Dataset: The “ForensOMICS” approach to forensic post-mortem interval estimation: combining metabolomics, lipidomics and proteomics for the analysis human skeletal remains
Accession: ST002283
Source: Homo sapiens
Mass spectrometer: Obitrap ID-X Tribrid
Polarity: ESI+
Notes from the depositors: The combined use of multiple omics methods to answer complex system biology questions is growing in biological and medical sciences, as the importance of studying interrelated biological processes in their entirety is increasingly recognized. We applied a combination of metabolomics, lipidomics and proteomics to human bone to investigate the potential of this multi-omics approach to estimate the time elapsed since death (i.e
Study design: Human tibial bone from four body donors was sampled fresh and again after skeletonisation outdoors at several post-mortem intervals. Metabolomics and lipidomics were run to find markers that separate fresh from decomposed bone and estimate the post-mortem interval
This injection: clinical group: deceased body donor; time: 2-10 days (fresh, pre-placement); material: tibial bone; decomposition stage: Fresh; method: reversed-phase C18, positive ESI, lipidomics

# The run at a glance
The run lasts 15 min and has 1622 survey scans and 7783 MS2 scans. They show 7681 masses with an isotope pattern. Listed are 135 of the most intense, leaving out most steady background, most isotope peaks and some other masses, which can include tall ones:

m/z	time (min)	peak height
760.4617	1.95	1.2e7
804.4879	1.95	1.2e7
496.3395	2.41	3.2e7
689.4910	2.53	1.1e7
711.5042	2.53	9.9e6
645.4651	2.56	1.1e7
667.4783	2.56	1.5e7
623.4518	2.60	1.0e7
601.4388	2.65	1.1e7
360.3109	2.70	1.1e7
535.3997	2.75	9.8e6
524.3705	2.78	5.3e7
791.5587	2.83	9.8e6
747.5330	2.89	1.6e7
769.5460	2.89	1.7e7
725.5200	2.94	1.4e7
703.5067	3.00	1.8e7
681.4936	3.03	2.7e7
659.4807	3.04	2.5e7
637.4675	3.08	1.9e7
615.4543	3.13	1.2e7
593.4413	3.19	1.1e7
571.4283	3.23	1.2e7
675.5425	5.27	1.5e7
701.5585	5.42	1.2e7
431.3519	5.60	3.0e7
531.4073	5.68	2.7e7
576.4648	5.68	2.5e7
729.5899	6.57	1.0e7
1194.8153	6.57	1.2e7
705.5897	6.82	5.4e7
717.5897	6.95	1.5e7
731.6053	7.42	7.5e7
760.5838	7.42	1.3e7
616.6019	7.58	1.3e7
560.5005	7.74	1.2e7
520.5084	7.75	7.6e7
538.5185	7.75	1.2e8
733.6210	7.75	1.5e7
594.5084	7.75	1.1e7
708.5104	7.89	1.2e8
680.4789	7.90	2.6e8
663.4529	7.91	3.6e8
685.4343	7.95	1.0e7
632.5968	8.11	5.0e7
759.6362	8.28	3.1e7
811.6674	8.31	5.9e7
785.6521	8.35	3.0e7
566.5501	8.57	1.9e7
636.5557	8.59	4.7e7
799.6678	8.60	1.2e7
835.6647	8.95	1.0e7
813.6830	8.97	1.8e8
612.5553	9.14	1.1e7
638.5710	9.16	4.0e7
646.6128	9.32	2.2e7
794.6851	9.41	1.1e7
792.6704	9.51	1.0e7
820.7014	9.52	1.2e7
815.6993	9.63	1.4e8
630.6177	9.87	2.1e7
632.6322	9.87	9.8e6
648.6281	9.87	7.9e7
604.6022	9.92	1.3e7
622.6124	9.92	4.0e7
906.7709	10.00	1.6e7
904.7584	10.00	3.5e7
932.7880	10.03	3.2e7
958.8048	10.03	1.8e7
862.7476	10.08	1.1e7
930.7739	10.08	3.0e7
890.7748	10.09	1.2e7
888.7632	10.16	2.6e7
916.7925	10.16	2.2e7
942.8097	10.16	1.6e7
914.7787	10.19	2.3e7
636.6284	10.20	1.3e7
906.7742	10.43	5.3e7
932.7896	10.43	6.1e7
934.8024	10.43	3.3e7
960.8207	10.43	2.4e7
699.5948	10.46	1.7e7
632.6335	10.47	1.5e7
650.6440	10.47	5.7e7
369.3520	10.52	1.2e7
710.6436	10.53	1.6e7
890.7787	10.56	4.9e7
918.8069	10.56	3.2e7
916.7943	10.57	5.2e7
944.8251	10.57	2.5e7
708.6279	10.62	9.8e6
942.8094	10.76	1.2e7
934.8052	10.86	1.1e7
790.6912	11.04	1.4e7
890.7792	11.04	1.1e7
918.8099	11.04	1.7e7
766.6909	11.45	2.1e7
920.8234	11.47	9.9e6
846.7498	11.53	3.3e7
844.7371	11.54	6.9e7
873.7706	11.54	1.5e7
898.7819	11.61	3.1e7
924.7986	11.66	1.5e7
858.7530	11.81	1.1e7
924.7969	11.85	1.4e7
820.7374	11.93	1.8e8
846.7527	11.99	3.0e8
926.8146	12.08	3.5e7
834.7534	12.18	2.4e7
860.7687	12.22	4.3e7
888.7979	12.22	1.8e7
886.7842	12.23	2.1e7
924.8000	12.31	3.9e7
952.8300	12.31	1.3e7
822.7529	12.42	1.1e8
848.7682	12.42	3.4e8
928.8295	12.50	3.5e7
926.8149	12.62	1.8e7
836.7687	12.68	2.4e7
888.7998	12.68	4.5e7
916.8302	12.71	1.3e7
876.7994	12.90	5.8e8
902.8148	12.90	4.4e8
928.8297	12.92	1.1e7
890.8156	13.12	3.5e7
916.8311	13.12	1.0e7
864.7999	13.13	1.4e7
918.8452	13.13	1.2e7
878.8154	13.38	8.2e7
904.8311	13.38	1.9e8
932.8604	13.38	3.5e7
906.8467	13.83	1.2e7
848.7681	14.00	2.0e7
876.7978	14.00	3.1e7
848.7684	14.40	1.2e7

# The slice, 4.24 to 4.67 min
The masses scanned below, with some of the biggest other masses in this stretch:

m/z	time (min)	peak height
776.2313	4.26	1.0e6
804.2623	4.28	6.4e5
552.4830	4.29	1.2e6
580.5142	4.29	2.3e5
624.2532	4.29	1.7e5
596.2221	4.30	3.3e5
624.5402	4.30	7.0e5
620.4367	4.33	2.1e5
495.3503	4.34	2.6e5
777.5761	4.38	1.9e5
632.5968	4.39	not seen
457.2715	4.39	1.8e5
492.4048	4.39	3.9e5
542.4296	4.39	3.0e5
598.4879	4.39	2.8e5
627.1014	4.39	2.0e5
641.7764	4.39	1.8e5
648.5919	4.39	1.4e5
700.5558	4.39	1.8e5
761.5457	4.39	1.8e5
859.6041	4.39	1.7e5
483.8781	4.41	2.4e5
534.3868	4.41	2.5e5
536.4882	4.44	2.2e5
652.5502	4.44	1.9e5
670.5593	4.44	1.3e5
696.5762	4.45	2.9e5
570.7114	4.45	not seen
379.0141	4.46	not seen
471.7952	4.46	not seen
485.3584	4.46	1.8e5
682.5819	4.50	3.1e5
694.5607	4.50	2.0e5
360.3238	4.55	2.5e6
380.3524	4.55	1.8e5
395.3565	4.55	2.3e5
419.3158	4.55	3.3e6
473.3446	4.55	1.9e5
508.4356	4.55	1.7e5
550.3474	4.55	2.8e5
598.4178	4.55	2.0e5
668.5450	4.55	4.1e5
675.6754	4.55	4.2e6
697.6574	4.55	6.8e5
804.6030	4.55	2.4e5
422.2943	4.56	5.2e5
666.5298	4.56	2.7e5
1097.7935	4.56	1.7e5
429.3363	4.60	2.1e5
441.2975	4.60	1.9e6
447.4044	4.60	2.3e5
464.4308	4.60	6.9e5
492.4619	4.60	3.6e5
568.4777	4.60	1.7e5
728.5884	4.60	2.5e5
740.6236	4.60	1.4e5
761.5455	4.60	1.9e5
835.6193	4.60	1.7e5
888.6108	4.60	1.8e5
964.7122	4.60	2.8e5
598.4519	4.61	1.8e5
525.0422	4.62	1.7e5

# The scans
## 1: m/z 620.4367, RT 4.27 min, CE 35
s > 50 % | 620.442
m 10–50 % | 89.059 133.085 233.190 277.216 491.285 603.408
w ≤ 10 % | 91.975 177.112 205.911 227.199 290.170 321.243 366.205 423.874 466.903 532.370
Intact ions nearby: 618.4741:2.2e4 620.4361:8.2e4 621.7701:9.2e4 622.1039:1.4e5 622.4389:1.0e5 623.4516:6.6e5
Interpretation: Losses from the precursor: NH3 to 603.408. Formula candidates: C32H62NO10+, score 0.78. If right, neutral C32H58O10, [M+NH4]+. If C32H62NO10+: peaks explained: 603.408 C32H59O10+, 491.285 C24H43O10+, 277.216 C18H29O2+, 233.190 C16H25O+, 227.199 C14H27O2+, 177.112 C8H17O4+, 89.059 C4H9O2+.

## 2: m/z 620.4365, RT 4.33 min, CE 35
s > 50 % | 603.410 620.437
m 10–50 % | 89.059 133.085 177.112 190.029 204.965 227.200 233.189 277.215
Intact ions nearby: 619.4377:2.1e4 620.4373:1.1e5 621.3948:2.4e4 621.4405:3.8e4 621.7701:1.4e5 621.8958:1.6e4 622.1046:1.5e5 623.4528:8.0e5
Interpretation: Likely formula C32H58O10 ([M+NH4]+, ion C32H62NO10+).
Assigned peaks: 89.059 C4H9O2+; 177.112 C8H17O4+; 227.200 C14H27O2+; 233.189 C16H25O+; 277.215 C18H29O2+; 603.410 C32H59O10+ loss of NH3; 620.437 precursor
Possible structures for C32H58O10 [M+NH4]+ (probability): 0.36 Igepal CA, CC(C)(C)CC(C)(C)c1ccc(OCCOCCOCCOCCOCCOCCOCCOCCOCCO)cc1; 0.17 CCCCCCCCc1ccc(OCCOCCOCCOCCOCCOCCOCCOCCOCCO)cc1; 0.03 CCCCCCCCc1ccccc1OCCOCCOCCOCCOCCOCCOCCOCCOCCO; 0.44 other

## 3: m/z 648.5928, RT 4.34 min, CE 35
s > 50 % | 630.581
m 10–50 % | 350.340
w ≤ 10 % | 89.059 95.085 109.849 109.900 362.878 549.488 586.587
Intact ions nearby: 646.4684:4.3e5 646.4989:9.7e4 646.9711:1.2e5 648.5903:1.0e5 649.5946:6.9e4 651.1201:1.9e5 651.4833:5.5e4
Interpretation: Likely formula C41H77NO4 ([M+H]+, ion C41H78NO4+).
Assigned peaks: 95.085 C7H11+; 350.340 C23H44NO+; 630.581 C41H76NO3+ loss of H2O

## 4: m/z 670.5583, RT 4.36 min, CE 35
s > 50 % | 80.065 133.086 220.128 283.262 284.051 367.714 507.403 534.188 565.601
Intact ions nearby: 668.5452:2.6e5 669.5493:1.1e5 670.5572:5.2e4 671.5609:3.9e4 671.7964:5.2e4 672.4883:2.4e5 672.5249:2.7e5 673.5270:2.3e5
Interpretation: Ion formula probably C39H76NO7+. This scan alone may not settle the call. Some main peaks are unassigned, so the spectrum may be mixed.

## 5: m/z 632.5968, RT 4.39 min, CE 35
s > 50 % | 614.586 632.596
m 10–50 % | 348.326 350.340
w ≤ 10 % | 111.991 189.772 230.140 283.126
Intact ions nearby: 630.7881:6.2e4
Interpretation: Composition C41H78NO3+; not identified further.
Assigned peaks: 348.326 C23H42NO+; 350.340 C23H44NO+; 614.586 C41H76NO2+ loss of H2O; 632.596 precursor
Possible structures for C41H77NO3 [M+H]+ (probability): 0.07 CCCCCCCCC=CCCCCCCCC(=O)C(C)(C(=O)CCCCCCCC=CCCCCCCCC)N(C)C(C)O; 0.03 CCCCCCCCC=CCCCCCCCC(=O)C(C)(C(=O)CCCCCCCC=CCCCCCCCC)C(C)(O)CN; 0.90 other

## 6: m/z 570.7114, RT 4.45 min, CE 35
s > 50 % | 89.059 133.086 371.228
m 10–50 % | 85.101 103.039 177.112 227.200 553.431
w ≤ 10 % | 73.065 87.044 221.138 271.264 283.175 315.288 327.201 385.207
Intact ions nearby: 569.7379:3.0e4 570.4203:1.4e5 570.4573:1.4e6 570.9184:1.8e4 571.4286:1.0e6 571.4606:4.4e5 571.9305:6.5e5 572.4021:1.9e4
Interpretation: Fragments with one fitting formula: 103.039 C4H7O3+, 89.059 C4H9O2+, 87.044 C4H7O2+, 85.101 C6H13+.

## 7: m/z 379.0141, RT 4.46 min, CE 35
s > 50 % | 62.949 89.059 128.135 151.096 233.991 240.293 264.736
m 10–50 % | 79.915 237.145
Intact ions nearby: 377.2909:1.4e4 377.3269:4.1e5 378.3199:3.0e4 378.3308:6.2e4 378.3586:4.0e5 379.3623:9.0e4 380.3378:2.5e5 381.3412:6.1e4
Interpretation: Reads as inorganic or metal-containing ion. This scan alone may not settle the call.

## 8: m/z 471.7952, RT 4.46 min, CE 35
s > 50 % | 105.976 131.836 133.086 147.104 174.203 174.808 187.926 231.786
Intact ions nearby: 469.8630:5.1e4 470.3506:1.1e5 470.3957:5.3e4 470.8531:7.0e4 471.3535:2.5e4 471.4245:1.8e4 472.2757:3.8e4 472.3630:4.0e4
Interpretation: Reads as inorganic or metal-containing ion.

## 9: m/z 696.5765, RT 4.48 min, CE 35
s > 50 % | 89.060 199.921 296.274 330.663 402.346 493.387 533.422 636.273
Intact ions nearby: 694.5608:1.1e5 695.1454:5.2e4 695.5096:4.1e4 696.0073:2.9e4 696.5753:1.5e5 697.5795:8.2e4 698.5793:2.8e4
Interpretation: Ion formula probably C41H78NO7+. This scan alone may not settle the call. Some main peaks are unassigned, so the spectrum may be mixed.

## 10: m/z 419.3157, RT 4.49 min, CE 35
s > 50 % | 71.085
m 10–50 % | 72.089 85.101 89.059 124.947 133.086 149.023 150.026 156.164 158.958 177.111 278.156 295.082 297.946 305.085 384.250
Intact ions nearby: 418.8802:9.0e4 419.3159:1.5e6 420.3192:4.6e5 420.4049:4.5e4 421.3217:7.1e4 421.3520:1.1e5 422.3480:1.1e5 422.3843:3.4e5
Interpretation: Tentatively Diisononyl phthalate, CC(C)CCCCCCOC(=O)c1ccccc1C(=O)OCCCCCCC(C)C or a related isomer (C26H42O4, [M+H]+). Some main peaks are unassigned, so the spectrum may be mixed.

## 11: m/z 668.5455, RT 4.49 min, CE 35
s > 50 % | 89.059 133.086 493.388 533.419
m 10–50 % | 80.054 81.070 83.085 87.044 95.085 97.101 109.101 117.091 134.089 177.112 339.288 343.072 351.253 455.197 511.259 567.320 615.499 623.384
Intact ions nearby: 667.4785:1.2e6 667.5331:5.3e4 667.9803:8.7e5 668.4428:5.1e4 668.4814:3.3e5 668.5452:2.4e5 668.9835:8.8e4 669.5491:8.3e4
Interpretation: Likely formula C39H70O7 ([M+NH4]+, ion C39H74NO7+). This scan alone may not settle the call. The spectrum may be mixed.
Assigned peaks: 81.070 C6H9+; 83.085 C6H11+; 87.044 C4H7O2+; 95.085 C7H11+; 97.101 C7H13+; 109.101 C8H13+; 117.091 C6H13O2+; 339.288 C21H39O3+; 351.253 C21H35O4+; 493.388 C30H53O5+ loss of C9H21NO2

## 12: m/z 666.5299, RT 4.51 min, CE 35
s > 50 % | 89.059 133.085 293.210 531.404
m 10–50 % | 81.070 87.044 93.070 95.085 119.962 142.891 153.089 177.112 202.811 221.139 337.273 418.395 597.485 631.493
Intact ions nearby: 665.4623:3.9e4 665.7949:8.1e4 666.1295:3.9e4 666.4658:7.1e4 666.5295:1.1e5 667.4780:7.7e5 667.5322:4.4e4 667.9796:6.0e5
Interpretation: Ion formula probably C39H72NO7+. This scan alone may not settle the call. The spectrum may be mixed.
Assigned peaks: 81.070 C6H9+; 87.044 C4H7O2+; 93.070 C7H9+; 95.085 C7H11+; 293.210 C18H29O3+; 337.273 C21H37O3+; 631.493 C39H67O6+ loss of H2O + NH3
Possible structures for C39H68O7 [M+NH4]+ (probability): 0.19 Uvaricin, CCCCCCCCCCC(OC(C)=O)C1CCC(C2CCC(C(O)CCCCCCCCCCCCC3=CC(C)OC3=O)O2)O1; 0.81 other

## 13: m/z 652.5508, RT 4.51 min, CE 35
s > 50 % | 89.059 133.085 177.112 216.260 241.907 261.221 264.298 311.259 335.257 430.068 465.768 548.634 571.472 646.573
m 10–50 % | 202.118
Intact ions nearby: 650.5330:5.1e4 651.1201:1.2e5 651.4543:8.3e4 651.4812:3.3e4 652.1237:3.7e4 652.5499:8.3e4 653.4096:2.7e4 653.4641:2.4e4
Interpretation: Ion formula probably C39H74NO6+. This scan alone may not settle the call.
Assigned peaks: 261.221 C18H29O+; 311.259 C22H33N+•; 335.257 C21H35O3+; 571.472 C37H63O4+

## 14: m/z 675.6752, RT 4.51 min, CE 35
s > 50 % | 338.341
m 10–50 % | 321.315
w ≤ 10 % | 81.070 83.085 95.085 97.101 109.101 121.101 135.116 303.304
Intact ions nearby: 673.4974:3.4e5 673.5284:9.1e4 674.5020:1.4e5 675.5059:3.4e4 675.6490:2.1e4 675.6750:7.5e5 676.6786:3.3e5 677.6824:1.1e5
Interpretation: Composition C44H87N2O2+; not identified further.
Assigned peaks: 81.070 C6H9+; 83.085 C6H11+; 95.085 C7H11+; 97.101 C7H13+; 109.101 C8H13+; 121.101 C9H13+; 135.116 C10H15+; 303.304 C22H39+; 321.315 C22H41O+; 338.341 C22H44NO+

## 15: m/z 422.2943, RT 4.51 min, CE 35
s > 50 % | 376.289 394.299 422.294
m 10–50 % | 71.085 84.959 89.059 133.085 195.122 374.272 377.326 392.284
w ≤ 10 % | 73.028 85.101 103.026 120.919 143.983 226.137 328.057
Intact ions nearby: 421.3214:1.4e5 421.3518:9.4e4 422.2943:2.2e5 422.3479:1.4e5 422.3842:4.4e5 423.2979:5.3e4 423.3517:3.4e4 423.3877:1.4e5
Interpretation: Losses from the precursor: CO to 394.299, CH2O2 to 376.289. Fragments with one fitting formula: 89.059 C4H9O2+, 85.101 C6H13+, 73.028 C3H5O2+, 71.085 C5H11+. The spectrum may be mixed.

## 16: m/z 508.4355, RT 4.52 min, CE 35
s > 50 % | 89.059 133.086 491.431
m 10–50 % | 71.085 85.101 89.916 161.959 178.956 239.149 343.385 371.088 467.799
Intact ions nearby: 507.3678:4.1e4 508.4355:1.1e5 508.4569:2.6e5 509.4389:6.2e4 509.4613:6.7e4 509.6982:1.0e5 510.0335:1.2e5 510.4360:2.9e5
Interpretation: Fragments with one fitting formula: 89.059 C4H9O2+, 85.101 C6H13+, 71.085 C5H11+. The spectrum may be mixed.

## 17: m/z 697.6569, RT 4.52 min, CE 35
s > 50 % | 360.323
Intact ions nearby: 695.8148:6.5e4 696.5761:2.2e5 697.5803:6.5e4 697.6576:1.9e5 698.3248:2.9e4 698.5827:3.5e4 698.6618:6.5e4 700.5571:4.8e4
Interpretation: Composition C44H86N2NaO2+; not identified further. Another ion of the same compound would help confirm this.
Assigned peaks: 360.323 C22H43NNaO+

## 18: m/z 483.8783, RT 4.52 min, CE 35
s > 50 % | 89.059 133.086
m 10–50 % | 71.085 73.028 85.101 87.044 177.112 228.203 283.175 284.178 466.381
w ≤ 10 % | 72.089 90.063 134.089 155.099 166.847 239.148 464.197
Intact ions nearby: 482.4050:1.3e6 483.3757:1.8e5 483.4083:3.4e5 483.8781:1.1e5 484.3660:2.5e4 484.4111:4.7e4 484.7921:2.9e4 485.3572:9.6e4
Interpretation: Fragments with one fitting formula: 89.059 C4H9O2+, 87.044 C4H7O2+, 85.101 C6H13+, 73.028 C3H5O2+, 71.085 C5H11+. The spectrum may be mixed.

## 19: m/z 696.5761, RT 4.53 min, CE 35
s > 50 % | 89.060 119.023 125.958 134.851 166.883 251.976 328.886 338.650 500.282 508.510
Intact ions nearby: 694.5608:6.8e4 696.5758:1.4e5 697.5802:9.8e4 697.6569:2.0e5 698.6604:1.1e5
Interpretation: Ion formula probably C41H78NO7+. This scan alone may not settle the call. Some main peaks are unassigned, so the spectrum may be mixed.

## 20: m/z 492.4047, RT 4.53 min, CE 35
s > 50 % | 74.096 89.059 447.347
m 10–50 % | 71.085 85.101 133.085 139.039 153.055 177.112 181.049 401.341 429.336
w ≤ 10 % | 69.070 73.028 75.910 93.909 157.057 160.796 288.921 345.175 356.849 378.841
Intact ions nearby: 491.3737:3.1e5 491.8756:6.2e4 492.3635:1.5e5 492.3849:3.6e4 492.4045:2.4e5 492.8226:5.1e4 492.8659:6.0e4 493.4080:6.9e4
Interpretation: Losses from the precursor: C2H7N to 447.347. Fragments with one fitting formula: 153.055 C8H9O3+, 139.039 C7H7O3+, 89.059 C4H9O2+, 85.101 C6H13+, 74.096 C4H12N+, 73.028 C3H5O2+, 71.085 C5H11+, 69.070 C5H9+. The spectrum may be mixed.

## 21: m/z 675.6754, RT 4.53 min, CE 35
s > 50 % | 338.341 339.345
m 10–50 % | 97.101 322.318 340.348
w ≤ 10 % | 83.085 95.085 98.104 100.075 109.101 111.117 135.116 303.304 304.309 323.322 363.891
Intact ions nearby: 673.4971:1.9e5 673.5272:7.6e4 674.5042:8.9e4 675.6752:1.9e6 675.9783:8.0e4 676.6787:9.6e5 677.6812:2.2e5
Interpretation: Composition C44H87N2O2+; not identified further. This scan alone may not settle the call. Some main peaks are unassigned, so the spectrum may be mixed.

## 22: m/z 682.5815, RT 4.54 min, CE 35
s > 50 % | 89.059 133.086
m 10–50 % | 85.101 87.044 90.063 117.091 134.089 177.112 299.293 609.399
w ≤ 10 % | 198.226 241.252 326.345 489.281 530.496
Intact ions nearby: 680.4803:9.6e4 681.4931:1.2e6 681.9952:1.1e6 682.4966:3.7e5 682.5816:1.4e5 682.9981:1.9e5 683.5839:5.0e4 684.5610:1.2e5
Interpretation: Likely formula C37H76O9 ([M+NH4]+, ion C37H80NO9+). The spectrum may be mixed.
Assigned peaks: 85.101 C6H13+; 87.044 C4H7O2+; 117.091 C6H13O2+; 241.252 C16H33O+; 299.293 C19H39O2+
Possible structures for C37H76O9 [M+NH4]+ (probability): 0.06 CCCCCCCCCCCCCCCCCCOCC(C)OCC(C)OCC(C)OCCOCCOCCOCCOCCO (in silico); 0.04 CCCCCCCCCCCCCCCOCCOCCOCCOCCOCCOCCOCCOCCOCCCCCC; 0.04 CCCCCCCCCCCCCCCCCCCCCOCCOCCOCCOCCOCCOCCOCCOCCO (in silico); 0.03 CCCCCCCCCCCCCCCCCCCOCC(C)OCC(C)OCCOCCOCCOCCOCCOCCO (in silico); 0.83 other

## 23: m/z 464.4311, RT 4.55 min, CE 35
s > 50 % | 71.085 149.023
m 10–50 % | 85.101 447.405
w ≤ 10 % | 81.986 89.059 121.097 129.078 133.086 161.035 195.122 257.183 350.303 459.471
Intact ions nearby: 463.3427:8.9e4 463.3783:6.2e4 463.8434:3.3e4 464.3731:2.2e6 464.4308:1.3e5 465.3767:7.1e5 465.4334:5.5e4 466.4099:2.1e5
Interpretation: Composition C26H58NO5+; not identified further. This scan alone may not settle the call. The spectrum may be mixed.

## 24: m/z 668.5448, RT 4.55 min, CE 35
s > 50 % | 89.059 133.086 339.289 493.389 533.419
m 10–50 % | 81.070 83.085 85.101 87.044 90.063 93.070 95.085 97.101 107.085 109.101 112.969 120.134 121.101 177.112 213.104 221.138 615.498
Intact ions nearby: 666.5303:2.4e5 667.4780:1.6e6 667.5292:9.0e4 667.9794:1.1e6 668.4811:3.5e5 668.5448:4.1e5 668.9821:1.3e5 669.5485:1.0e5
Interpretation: Likely formula C39H70O7 ([M+NH4]+, ion C39H74NO7+). The spectrum may be mixed.
Assigned peaks: 81.070 C6H9+; 83.085 C6H11+; 85.101 C6H13+; 87.044 C4H7O2+; 93.070 C7H9+; 95.085 C7H11+; 97.101 C7H13+; 107.085 C8H11+; 109.101 C8H13+; 121.101 C9H13+; 339.289 C21H39O3+; 493.389 C30H53O5+ loss of C9H21NO2; 615.498 C39H67O5+ loss of 2 H2O + NH3

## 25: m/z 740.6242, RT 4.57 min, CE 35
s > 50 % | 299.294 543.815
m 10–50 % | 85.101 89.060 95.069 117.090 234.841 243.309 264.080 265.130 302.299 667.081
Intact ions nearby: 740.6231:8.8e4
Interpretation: Fragments with one fitting formula: 117.090 C6H13O2+, 89.060 C4H9O2+, 85.101 C6H13+.

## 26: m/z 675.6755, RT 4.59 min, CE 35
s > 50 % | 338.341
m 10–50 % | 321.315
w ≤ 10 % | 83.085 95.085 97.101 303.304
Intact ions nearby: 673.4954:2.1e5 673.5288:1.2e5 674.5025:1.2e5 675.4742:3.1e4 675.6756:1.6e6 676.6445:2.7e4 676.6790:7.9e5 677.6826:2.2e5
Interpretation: Composition C44H87N2O2+; not identified further.
Assigned peaks: 83.085 C6H11+; 95.085 C7H11+; 97.101 C7H13+; 303.304 C22H39+; 321.315 C22H41O+; 338.341 C22H44NO+

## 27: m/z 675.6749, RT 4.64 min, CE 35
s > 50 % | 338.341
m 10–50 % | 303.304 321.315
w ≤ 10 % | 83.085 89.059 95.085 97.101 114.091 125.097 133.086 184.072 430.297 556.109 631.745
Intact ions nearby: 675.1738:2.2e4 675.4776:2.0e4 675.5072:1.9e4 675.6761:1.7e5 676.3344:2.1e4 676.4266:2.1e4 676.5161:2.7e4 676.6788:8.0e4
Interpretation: Composition C44H87N2O2+; not identified further.
Assigned peaks: 83.085 C6H11+; 95.085 C7H11+; 97.101 C7H13+; 114.091 C6H12NO+; 125.097 C8H13O+; 303.304 C22H39+; 321.315 C22H41O+; 338.341 C22H44NO+

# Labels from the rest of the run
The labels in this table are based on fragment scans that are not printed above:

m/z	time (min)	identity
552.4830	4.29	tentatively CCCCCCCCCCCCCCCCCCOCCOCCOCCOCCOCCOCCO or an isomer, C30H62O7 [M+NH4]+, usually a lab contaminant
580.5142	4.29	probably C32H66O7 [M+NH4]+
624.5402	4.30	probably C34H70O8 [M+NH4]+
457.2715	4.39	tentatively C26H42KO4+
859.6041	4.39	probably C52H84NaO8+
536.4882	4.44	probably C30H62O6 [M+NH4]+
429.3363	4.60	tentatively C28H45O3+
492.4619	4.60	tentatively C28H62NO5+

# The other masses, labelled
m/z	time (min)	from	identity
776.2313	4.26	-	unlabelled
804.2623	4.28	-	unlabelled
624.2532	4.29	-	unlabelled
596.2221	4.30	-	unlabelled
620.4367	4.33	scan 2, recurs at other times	probably C32H58O10 [M+NH4]+ (perhaps background, or a peak's tail)
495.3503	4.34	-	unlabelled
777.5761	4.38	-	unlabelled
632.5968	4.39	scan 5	C41H78NO3+ (not in the survey scan, so doubtful)
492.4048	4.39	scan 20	unlabelled
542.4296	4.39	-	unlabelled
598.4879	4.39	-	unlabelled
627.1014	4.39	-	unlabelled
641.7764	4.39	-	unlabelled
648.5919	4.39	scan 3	probably C41H77NO4 [M+H]+
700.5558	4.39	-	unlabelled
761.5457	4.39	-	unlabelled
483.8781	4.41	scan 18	unlabelled
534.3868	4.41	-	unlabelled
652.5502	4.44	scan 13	tentatively C39H74NO6+
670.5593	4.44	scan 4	tentatively C39H76NO7+ (the spectrum may be mixed)
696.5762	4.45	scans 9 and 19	tentatively C41H78NO7+ (the spectrum may be mixed)
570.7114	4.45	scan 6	unlabelled
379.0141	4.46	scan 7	probably an inorganic or metal-containing ion (not in the survey scan, so doubtful)
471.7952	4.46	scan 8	probably an inorganic or metal-containing ion (not in the survey scan, so doubtful)
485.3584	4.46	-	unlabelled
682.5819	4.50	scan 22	probably C37H76O9 [M+NH4]+ (the spectrum may be mixed)
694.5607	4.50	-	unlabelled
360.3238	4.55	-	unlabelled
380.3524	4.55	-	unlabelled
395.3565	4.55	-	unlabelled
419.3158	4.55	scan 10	tentatively Diisononyl phthalate or an isomer, C26H42O4 [M+H]+ (the spectrum may be mixed), usually a lab contaminant
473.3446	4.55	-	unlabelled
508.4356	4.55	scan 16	unlabelled
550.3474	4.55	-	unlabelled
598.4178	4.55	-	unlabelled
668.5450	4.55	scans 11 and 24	probably C39H70O7 [M+NH4]+ (the spectrum may be mixed)
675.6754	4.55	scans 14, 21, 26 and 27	C44H87N2O2+
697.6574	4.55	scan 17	probably C44H86N2NaO2+
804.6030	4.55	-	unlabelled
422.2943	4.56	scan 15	unlabelled
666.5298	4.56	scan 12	tentatively C39H72NO7+ (the spectrum may be mixed)
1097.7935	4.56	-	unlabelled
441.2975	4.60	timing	probably [M+Na]+ of the molecule that gives 419.3158 (tentatively Diisononyl phthalate or an isomer), usually a lab contaminant
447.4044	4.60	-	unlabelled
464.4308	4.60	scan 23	probably C26H58NO5+ (the spectrum may be mixed)
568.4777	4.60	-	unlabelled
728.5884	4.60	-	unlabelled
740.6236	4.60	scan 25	unlabelled
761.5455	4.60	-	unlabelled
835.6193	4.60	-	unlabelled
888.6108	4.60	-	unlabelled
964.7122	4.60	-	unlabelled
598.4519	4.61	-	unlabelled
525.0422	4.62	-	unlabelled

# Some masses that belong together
- At 4.55 min, 2 masses probably come from one molecule, tentatively Diisononyl phthalate or an isomer (C26H42O4), usually a lab contaminant: 419.3158 [M+H]+ and 441.2975 [M+Na]+.